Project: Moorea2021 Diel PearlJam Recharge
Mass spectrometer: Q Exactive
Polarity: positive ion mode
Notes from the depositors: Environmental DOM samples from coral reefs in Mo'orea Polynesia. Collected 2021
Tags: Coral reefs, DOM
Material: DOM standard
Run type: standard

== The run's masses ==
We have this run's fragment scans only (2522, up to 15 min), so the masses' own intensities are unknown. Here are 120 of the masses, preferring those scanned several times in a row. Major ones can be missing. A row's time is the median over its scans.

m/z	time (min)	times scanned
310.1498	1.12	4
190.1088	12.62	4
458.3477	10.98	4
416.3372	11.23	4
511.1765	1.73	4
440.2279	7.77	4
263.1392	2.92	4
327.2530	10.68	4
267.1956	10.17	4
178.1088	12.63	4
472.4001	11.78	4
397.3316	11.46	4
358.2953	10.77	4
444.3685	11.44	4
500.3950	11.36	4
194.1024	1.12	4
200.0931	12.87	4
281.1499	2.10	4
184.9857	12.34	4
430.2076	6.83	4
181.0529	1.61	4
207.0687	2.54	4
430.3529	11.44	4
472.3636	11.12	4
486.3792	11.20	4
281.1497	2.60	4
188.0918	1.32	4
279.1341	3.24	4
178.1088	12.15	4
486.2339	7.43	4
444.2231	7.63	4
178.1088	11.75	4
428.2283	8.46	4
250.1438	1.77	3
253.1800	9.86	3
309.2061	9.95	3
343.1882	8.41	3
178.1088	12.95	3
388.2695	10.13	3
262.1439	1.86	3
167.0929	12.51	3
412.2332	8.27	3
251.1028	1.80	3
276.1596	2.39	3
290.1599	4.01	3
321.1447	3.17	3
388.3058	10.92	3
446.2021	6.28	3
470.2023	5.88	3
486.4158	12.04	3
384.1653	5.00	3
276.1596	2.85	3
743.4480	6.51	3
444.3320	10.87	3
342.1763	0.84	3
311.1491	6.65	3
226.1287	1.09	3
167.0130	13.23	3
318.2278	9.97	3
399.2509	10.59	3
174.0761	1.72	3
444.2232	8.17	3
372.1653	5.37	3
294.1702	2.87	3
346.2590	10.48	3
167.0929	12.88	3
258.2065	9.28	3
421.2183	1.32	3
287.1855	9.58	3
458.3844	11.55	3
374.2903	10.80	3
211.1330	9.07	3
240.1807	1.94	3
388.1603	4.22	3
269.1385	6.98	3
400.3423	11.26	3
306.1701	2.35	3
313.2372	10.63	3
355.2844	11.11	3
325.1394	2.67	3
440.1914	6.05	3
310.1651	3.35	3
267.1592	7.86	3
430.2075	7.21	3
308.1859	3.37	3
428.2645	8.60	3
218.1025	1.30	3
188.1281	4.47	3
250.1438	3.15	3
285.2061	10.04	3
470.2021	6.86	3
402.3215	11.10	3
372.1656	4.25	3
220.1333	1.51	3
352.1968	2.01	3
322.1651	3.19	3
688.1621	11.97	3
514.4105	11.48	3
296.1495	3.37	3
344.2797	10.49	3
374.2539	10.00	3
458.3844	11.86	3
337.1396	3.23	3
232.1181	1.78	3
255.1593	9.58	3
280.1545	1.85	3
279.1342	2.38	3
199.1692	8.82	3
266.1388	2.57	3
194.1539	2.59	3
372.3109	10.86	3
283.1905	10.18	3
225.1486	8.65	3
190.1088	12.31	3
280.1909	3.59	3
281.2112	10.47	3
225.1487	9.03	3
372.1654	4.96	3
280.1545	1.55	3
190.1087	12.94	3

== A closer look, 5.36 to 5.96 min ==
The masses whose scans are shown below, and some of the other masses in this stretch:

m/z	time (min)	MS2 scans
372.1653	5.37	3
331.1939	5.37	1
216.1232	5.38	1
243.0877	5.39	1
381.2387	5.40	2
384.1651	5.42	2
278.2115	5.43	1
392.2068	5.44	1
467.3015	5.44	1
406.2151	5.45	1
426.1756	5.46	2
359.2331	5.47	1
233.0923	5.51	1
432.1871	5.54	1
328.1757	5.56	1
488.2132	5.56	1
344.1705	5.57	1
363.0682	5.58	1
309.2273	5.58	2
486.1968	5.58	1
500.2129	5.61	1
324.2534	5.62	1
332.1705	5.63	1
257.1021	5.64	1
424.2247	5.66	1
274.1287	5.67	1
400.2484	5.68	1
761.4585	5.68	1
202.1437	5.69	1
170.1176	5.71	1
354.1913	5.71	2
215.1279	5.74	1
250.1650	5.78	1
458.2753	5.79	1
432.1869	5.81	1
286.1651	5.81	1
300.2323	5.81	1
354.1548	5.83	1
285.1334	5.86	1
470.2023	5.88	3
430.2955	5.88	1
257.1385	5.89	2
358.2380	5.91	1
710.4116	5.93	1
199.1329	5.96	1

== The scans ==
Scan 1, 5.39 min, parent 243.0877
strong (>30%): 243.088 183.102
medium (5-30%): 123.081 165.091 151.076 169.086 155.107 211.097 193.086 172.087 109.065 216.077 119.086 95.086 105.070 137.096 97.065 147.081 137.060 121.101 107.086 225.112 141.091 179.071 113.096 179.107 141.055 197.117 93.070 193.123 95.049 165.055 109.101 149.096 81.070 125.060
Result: Precursor loses HCN to 216.077, CH2O2 + H2O to 179.071, C2H2O3 to 169.086. Small ions: 172.087 C10H10N3+, 169.086 C9H13O3+, 165.091 C10H13O2+, 155.107 C9H15O2+, 151.076 C9H11O2+, 149.096 C10H13O+, 141.091 C8H13O2+, 141.055 C7H9O3+, 137.096 C9H13O+, 137.060 C8H9O2+, 125.060 C7H9O2+, 123.081 C8H11O+, 121.101 C9H13+, 119.086 C9H11+, 113.096 C7H13O+, 109.101 C8H13+, 109.065 C7H9O+, 107.086 C8H11+, 105.070 C8H9+, 97.065 C6H9O+, 95.086 C7H11+, 95.049 C6H7O+, 93.070 C7H9+, 81.070 C6H9+.

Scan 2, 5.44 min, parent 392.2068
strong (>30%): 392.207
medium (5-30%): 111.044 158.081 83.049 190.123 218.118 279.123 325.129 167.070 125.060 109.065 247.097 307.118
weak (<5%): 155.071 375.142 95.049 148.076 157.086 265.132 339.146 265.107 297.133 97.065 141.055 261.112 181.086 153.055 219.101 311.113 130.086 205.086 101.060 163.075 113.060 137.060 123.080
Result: Candidate ion formulas, none certain: C21H30NO6+, score 0.75. Under C21H30NO6+: fragment formulas: 307.118 C16H19O6+, 297.133 C15H21O6+, 279.123 C15H19O5+, 265.107 C14H17O5+, 261.112 C15H17O4+, 247.097 C14H15O4+, 219.101 C13H15O3+, 218.118 C13H16NO2+, 205.086 C12H13O3+, 190.123 C12H16NO+, 181.086 C10H13O3+, 167.070 C9H11O3+, 163.075 C10H11O2+, 158.081 C7H12NO3+, 157.086 C8H13O3+, 155.071 C8H11O3+, 153.055 C8H9O3+, 141.055 C7H9O3+, 137.060 C8H9O2+, 125.060 C7H9O2+, 123.080 C8H11O+, 113.060 C6H9O2+, 111.044 C6H7O2+, 109.065 C7H9O+, 101.060 C5H9O2+, 97.065 C6H9O+, 95.049 C6H7O+, 83.049 C5H7O+.

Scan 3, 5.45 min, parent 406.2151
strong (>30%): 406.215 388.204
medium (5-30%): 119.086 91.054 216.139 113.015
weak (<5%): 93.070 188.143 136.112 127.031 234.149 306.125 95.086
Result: C23H33ClNO3+; most likely C23H32ClNO3 as [M+H]+. No structure assigned.
Candidates for C23H32ClNO3 [M+H]+, with the chance of each:
halichlorine, CC1C=CC(O)C=C(Cl)CCOC(=O)C2=CCC3CCCC4(CCCC14)N3C2 19%
something else 81%
Peak formulas, by exact mass:
406.215: precursor
388.204: C23H31ClNO2+ loss of H2O
306.125: C17H21ClNO2+
234.149: C14H20NO2+
216.139: C14H18NO+
188.143: C13H18N+
136.112: C9H14N+
127.031: C7H8Cl+
119.086: C9H11+
113.015: C6H6Cl+
95.086: C7H11+
93.070: C7H9+
91.054: C7H7+

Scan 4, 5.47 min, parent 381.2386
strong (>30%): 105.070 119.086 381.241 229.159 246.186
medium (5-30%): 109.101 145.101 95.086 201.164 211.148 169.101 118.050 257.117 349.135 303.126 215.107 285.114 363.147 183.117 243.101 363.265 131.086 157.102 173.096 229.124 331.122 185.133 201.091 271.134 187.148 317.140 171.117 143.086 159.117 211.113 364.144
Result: Small ions: 171.117 C13H15+, 169.101 C13H13+, 159.117 C12H15+, 157.102 C12H13+, 145.101 C11H13+, 143.086 C11H11+, 131.086 C10H11+, 119.086 C9H11+, 118.050 C4H8NO3+, 109.101 C8H13+, 105.070 C8H9+, 95.086 C7H11+. Candidate ion formulas, none certain: C20H33N2O5+, score 0.29.

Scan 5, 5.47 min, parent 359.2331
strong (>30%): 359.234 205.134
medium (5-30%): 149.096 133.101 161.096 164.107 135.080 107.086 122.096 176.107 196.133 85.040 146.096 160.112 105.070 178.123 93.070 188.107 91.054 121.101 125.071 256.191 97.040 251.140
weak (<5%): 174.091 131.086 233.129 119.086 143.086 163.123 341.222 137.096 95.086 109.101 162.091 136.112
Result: Composition C21H31N2O3+; not identified further.
Peak formulas, by exact mass:
359.234: precursor
341.222: C21H29N2O2+ loss of H2O
256.191: C14H26NO3+
251.140: C13H19N2O3+
233.129: C13H17N2O2+
205.134: C12H17N2O+
196.133: C11H18NO2+
188.107: C12H14NO+
178.123: C11H16NO+
176.107: C11H14NO+
174.091: C11H12NO+
164.107: C10H14NO+
163.123: C10H15N2+
162.091: C10H12NO+
161.096: C11H13O+
160.112: C11H14N+
149.096: C10H13O+
146.096: C10H12N+
143.086: C11H11+
137.096: C9H13O+
136.112: C9H14N+
135.080: C9H11O+
133.101: C10H13+
131.086: C10H11+
125.071: C6H9N2O+
122.096: C8H12N+
121.101: C9H13+
119.086: C9H11+
109.101: C8H13+
107.086: C8H11+
105.070: C8H9+
97.040: C4H5N2O+
95.086: C7H11+
93.070: C7H9+
91.054: C7H7+
85.040: C3H5N2O+

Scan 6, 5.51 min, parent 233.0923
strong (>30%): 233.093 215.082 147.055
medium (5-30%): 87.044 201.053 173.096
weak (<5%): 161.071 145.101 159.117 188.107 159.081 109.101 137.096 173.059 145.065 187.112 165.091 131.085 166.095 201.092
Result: C12H13N2O3+; most likely C12H12N2O3 as [M+H]+. No structure assigned.
Peak formulas, by exact mass:
233.093: precursor
215.082: C12H11N2O2+ loss of H2O
173.059: C11H9O2+ loss of CH4N2O
165.091: C10H13O2+ loss of C2N2O
161.071: C9H9N2O+ loss of C3H4O2
159.081: C11H11O+ loss of CH2N2O2
147.055: C8H7N2O+ loss of C4H6O2
145.101: C11H13+ loss of CN2O3
145.065: C10H9O+ loss of C2H4N2O2
137.096: C9H13O+ loss of C3N2O2
131.085: C10H11+
87.044: C4H7O2+

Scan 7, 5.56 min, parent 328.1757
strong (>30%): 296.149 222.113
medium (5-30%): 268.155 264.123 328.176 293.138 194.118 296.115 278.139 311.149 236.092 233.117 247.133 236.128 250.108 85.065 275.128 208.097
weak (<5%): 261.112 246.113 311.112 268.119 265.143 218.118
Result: Composition C16H26NO6+; not identified further.
Peak formulas, by exact mass:
328.176: precursor
311.149: C16H23O6+ loss of NH3
296.149: C15H22NO5+ loss of CH4O
293.138: C16H21O5+ loss of H2O + NH3
278.139: C15H20NO4+
275.128: C16H19O4+ loss of 2 H2O + NH3
268.155: C14H22NO4+ loss of C2H4O2
265.143: C15H21O4+ loss of CH5NO2
264.123: C14H18NO4+
261.112: C15H17O4+
250.108: C13H16NO4+
247.133: C15H19O3+
246.113: C14H16NO3+
236.128: C13H18NO3+ loss of C3H8O3
233.117: C14H17O3+
222.113: C12H16NO3+
218.118: C13H16NO2+
208.097: C11H14NO3+
194.118: C11H16NO2+
85.065: C5H9O+

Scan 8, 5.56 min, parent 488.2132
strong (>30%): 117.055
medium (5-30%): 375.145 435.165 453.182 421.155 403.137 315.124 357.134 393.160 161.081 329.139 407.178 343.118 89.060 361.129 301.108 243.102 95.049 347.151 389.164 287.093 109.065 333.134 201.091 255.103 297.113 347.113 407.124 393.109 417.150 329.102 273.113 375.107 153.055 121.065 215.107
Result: Ion formula probably C22H34NO11+.
Peak formulas, by exact mass:
435.165: C22H27O9+ loss of 2 H2O + NH3
375.145: C20H23O7+
375.107: C19H19O8+
361.129: C19H21O7+
357.134: C20H21O6+
343.118: C19H19O6+
329.139: C19H21O5+
255.103: C16H15O3+
243.102: C15H15O3+
215.107: C14H15O2+
201.091: C13H13O2+
161.081: C7H13O4+
153.055: C8H9O3+
121.065: C8H9O+
117.055: C5H9O3+
109.065: C7H9O+
95.049: C6H7O+
89.060: C4H9O2+

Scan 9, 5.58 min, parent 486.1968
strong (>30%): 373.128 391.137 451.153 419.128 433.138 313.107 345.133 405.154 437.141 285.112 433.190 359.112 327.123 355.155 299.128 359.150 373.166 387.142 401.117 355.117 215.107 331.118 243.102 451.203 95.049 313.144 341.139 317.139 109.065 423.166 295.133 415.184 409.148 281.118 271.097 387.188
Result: Composition C22H32NO11+; not identified further.
Peak formulas, by exact mass:
423.166: C21H27O9+ loss of CH5NO2
415.184: C19H29NO9+•
405.154: C21H25O8+
387.188: C18H29NO8+•
373.128: C20H21O7+
359.150: C20H23O6+
359.112: C19H19O7+
355.155: C21H23O5+
355.117: C20H19O6+
345.133: C19H21O6+
341.139: C20H21O5+
327.123: C19H19O5+
317.139: C18H21O5+
313.144: C19H21O4+
295.133: C19H19O3+
243.102: C15H15O3+
215.107: C14H15O2+
109.065: C7H9O+
95.049: C6H7O+

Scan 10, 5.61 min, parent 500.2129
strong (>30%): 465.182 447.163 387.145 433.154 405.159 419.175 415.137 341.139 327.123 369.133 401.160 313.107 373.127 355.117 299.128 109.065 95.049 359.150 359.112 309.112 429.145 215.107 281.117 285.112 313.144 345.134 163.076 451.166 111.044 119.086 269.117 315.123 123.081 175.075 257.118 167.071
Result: C23H34NO11+; most likely C23H30O11 as [M+NH4]+. No structure assigned.

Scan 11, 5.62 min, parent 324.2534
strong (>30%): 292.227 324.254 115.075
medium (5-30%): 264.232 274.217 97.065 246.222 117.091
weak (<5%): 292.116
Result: Composition C19H34NO3+; not identified further.
Peak formulas, by exact mass:
324.254: precursor
292.227: C18H30NO2+ loss of CH4O
274.217: C18H28NO+
264.232: C17H30NO+ loss of C2H4O2
246.222: C17H28N+ loss of C2H6O3
117.091: C6H13O2+
115.075: C6H11O2+
97.065: C6H9O+

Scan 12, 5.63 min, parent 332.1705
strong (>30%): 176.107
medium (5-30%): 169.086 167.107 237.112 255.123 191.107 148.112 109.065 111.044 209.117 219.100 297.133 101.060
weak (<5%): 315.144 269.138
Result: Composition C15H26NO7+; not identified further.
Peak formulas, by exact mass:
315.144: C15H23O7+ loss of NH3
297.133: C15H21O6+ loss of H2O + NH3
269.138: C14H21O5+ loss of CH5NO2
255.123: C13H19O5+ loss of C2H7NO2
237.112: C13H17O4+
209.117: C12H17O3+
191.107: C12H15O2+
176.107: C11H14NO+
169.086: C9H13O3+
167.107: C10H15O2+
111.044: C6H7O2+
109.065: C7H9O+
101.060: C5H9O2+

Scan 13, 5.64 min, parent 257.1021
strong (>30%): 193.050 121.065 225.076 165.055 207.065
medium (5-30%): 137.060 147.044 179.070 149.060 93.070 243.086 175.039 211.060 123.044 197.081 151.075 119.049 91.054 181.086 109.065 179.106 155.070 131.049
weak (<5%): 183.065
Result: Composition C12H17O6+; not identified further.
Peak formulas, by exact mass:
243.086: C11H15O6+ loss of CH2
225.076: C11H13O5+ loss of CH4O
211.060: C10H11O5+ loss of C2H6O
207.065: C11H11O4+
197.081: C10H13O4+ loss of C2H4O2
193.050: C10H9O4+
183.065: C9H11O4+ loss of C3H6O2
181.086: C10H13O3+ loss of C2H4O3
179.106: C11H15O2+ loss of CH2O4
179.070: C10H11O3+ loss of C2H6O3
175.039: C10H7O3+
165.055: C9H9O3+ loss of C3H8O3
155.070: C8H11O3+
151.075: C9H11O2+
149.060: C9H9O2+
147.044: C9H7O2+
137.060: C8H9O2+
131.049: C9H7O+
123.044: C7H7O2+
121.065: C8H9O+
119.049: C8H7O+
109.065: C7H9O+
93.070: C7H9+
91.054: C7H7+

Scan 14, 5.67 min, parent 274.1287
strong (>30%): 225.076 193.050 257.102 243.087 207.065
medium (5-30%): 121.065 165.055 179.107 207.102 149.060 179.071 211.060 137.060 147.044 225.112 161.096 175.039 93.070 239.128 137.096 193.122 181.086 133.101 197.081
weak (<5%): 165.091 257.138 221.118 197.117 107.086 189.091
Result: C12H20NO6+; most likely C12H16O6 as [M+NH4]+. No structure assigned.
Peak formulas, by exact mass:
257.102: C12H17O6+ loss of NH3
243.087: C11H15O6+ loss of CH5N
225.076: C11H13O5+
211.060: C10H11O5+
207.065: C11H11O4+
197.117: C11H17O3+ loss of CH3NO3
197.081: C10H13O4+ loss of C2H7NO2
193.050: C10H9O4+
181.086: C10H13O3+ loss of C2H7NO3
179.107: C11H15O2+ loss of CH5NO4
179.071: C10H11O3+
175.039: C10H7O3+
165.091: C10H13O2+
165.055: C9H9O3+
161.096: C11H13O+
149.060: C9H9O2+
147.044: C9H7O2+
137.096: C9H13O+
137.060: C8H9O2+
133.101: C10H13+
121.065: C8H9O+
107.086: C8H11+
93.070: C7H9+

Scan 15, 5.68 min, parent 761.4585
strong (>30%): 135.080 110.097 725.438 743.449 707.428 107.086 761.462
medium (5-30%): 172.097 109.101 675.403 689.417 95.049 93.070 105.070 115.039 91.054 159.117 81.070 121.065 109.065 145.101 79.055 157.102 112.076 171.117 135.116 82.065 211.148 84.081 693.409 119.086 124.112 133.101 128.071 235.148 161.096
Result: C41H65N2O11+; most likely C41H64N2O11 as [M+H]+. No structure assigned.
Peak formulas, by exact mass:
761.462: precursor
743.449: C41H63N2O10+ loss of H2O
725.438: C41H61N2O9+ loss of 2 H2O
707.428: C41H59N2O8+ loss of 3 H2O
689.417: C41H57N2O7+
675.403: C40H55N2O7+
235.148: C18H19+
211.148: C16H19+
172.097: C8H14NO3+
171.117: C13H15+
161.096: C11H13O+
159.117: C12H15+
157.102: C12H13+
145.101: C11H13+
135.116: C10H15+
135.080: C9H11O+
133.101: C10H13+
128.071: C6H10NO2+
124.112: C8H14N+
121.065: C8H9O+
119.086: C9H11+
115.039: C5H7O3+
112.076: C6H10NO+
110.097: C7H12N+
109.101: C8H13+
109.065: C7H9O+
107.086: C8H11+
105.070: C8H9+
95.049: C6H7O+
93.070: C7H9+
91.054: C7H7+
84.081: C5H10N+
82.065: C5H8N+
81.070: C6H9+
79.055: C6H7+

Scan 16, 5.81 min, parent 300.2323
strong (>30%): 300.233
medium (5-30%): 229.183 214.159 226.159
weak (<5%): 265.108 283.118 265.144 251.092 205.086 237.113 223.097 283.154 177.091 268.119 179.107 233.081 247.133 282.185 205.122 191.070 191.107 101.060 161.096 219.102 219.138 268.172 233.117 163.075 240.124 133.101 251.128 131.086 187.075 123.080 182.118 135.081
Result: Ion formula probably C20H30NO+.

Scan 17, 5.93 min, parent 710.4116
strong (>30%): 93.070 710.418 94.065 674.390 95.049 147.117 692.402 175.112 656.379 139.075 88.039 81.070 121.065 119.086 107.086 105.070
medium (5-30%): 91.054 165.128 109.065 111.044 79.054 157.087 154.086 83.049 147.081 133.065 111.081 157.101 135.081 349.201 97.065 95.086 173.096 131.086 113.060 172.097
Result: Precursor loses H2O to 692.402, 2 H2O to 674.390. Candidate ion formulas, none certain: C37H60NO12+, score 0.89. Under C37H60NO12+: fragments: 692.402 C37H58NO11+, 674.390 C37H56NO10+, 656.379 C37H54NO9+, 349.201 C20H29O5+, 175.112 C12H15O+, 173.096 C12H13O+, 172.097 C8H14NO3+, 165.128 C11H17O+, 157.101 C12H13+, 157.087 C8H13O3+, 154.086 C8H12NO2+, 147.117 C11H15+, 147.081 C10H11O+, 139.075 C8H11O2+, 135.081 C9H11O+, 133.065 C9H9O+, 131.086 C10H11+, 121.065 C8H9O+, 119.086 C9H11+, 113.060 C6H9O2+, 111.081 C7H11O+, 111.044 C6H7O2+, 109.065 C7H9O+, 107.086 C8H11+, 105.070 C8H9+, 97.065 C6H9O+, 95.086 C7H11+, 95.049 C6H7O+, 94.065 C6H8N+, 93.070 C7H9+, 91.054 C7H7+, 88.039 C3H6NO2+, 83.049 C5H7O+, 81.070 C6H9+, 79.054 C6H7+.

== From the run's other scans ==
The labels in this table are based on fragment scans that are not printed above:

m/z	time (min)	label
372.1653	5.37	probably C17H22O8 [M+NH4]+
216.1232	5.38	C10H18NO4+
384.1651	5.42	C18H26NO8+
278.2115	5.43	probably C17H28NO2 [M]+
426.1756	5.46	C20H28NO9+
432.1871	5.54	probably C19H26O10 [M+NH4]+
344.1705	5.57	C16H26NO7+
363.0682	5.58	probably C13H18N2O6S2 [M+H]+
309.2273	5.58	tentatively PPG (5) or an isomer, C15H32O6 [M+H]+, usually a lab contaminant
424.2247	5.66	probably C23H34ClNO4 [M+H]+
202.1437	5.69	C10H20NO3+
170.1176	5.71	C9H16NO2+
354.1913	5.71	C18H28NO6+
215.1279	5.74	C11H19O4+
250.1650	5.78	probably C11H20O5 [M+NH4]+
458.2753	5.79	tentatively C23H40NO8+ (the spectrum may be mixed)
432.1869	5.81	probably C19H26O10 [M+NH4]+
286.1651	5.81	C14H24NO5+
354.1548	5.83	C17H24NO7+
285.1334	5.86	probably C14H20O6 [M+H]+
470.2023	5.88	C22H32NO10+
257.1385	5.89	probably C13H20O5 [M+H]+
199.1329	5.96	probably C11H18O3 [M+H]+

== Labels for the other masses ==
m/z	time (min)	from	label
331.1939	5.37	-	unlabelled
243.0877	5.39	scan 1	unlabelled
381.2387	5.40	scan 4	unlabelled
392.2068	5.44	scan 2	unlabelled
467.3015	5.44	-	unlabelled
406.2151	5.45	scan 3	probably C23H32ClNO3 [M+H]+
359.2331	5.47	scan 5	C21H31N2O3+
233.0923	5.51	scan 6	probably C12H12N2O3 [M+H]+
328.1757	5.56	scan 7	C16H26NO6+
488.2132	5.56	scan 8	tentatively C22H34NO11+
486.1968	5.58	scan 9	C22H32NO11+
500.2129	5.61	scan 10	probably C23H30O11 [M+NH4]+
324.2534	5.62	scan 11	C19H34NO3+
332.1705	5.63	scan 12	C15H26NO7+
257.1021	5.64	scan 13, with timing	probably [M+H]+ of the molecule that gives 274.1287 (C12H16O6)
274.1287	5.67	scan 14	probably C12H16O6 [M+NH4]+
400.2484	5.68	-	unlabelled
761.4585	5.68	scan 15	probably C41H64N2O11 [M+H]+
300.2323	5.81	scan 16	tentatively C20H30NO+
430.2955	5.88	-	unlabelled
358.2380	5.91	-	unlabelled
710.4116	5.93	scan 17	unlabelled

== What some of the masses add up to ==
- At 5.67 min, 2 masses probably come from one molecule, C12H16O6: 274.1287 [M+NH4]+ and 257.1021 [M+H]+.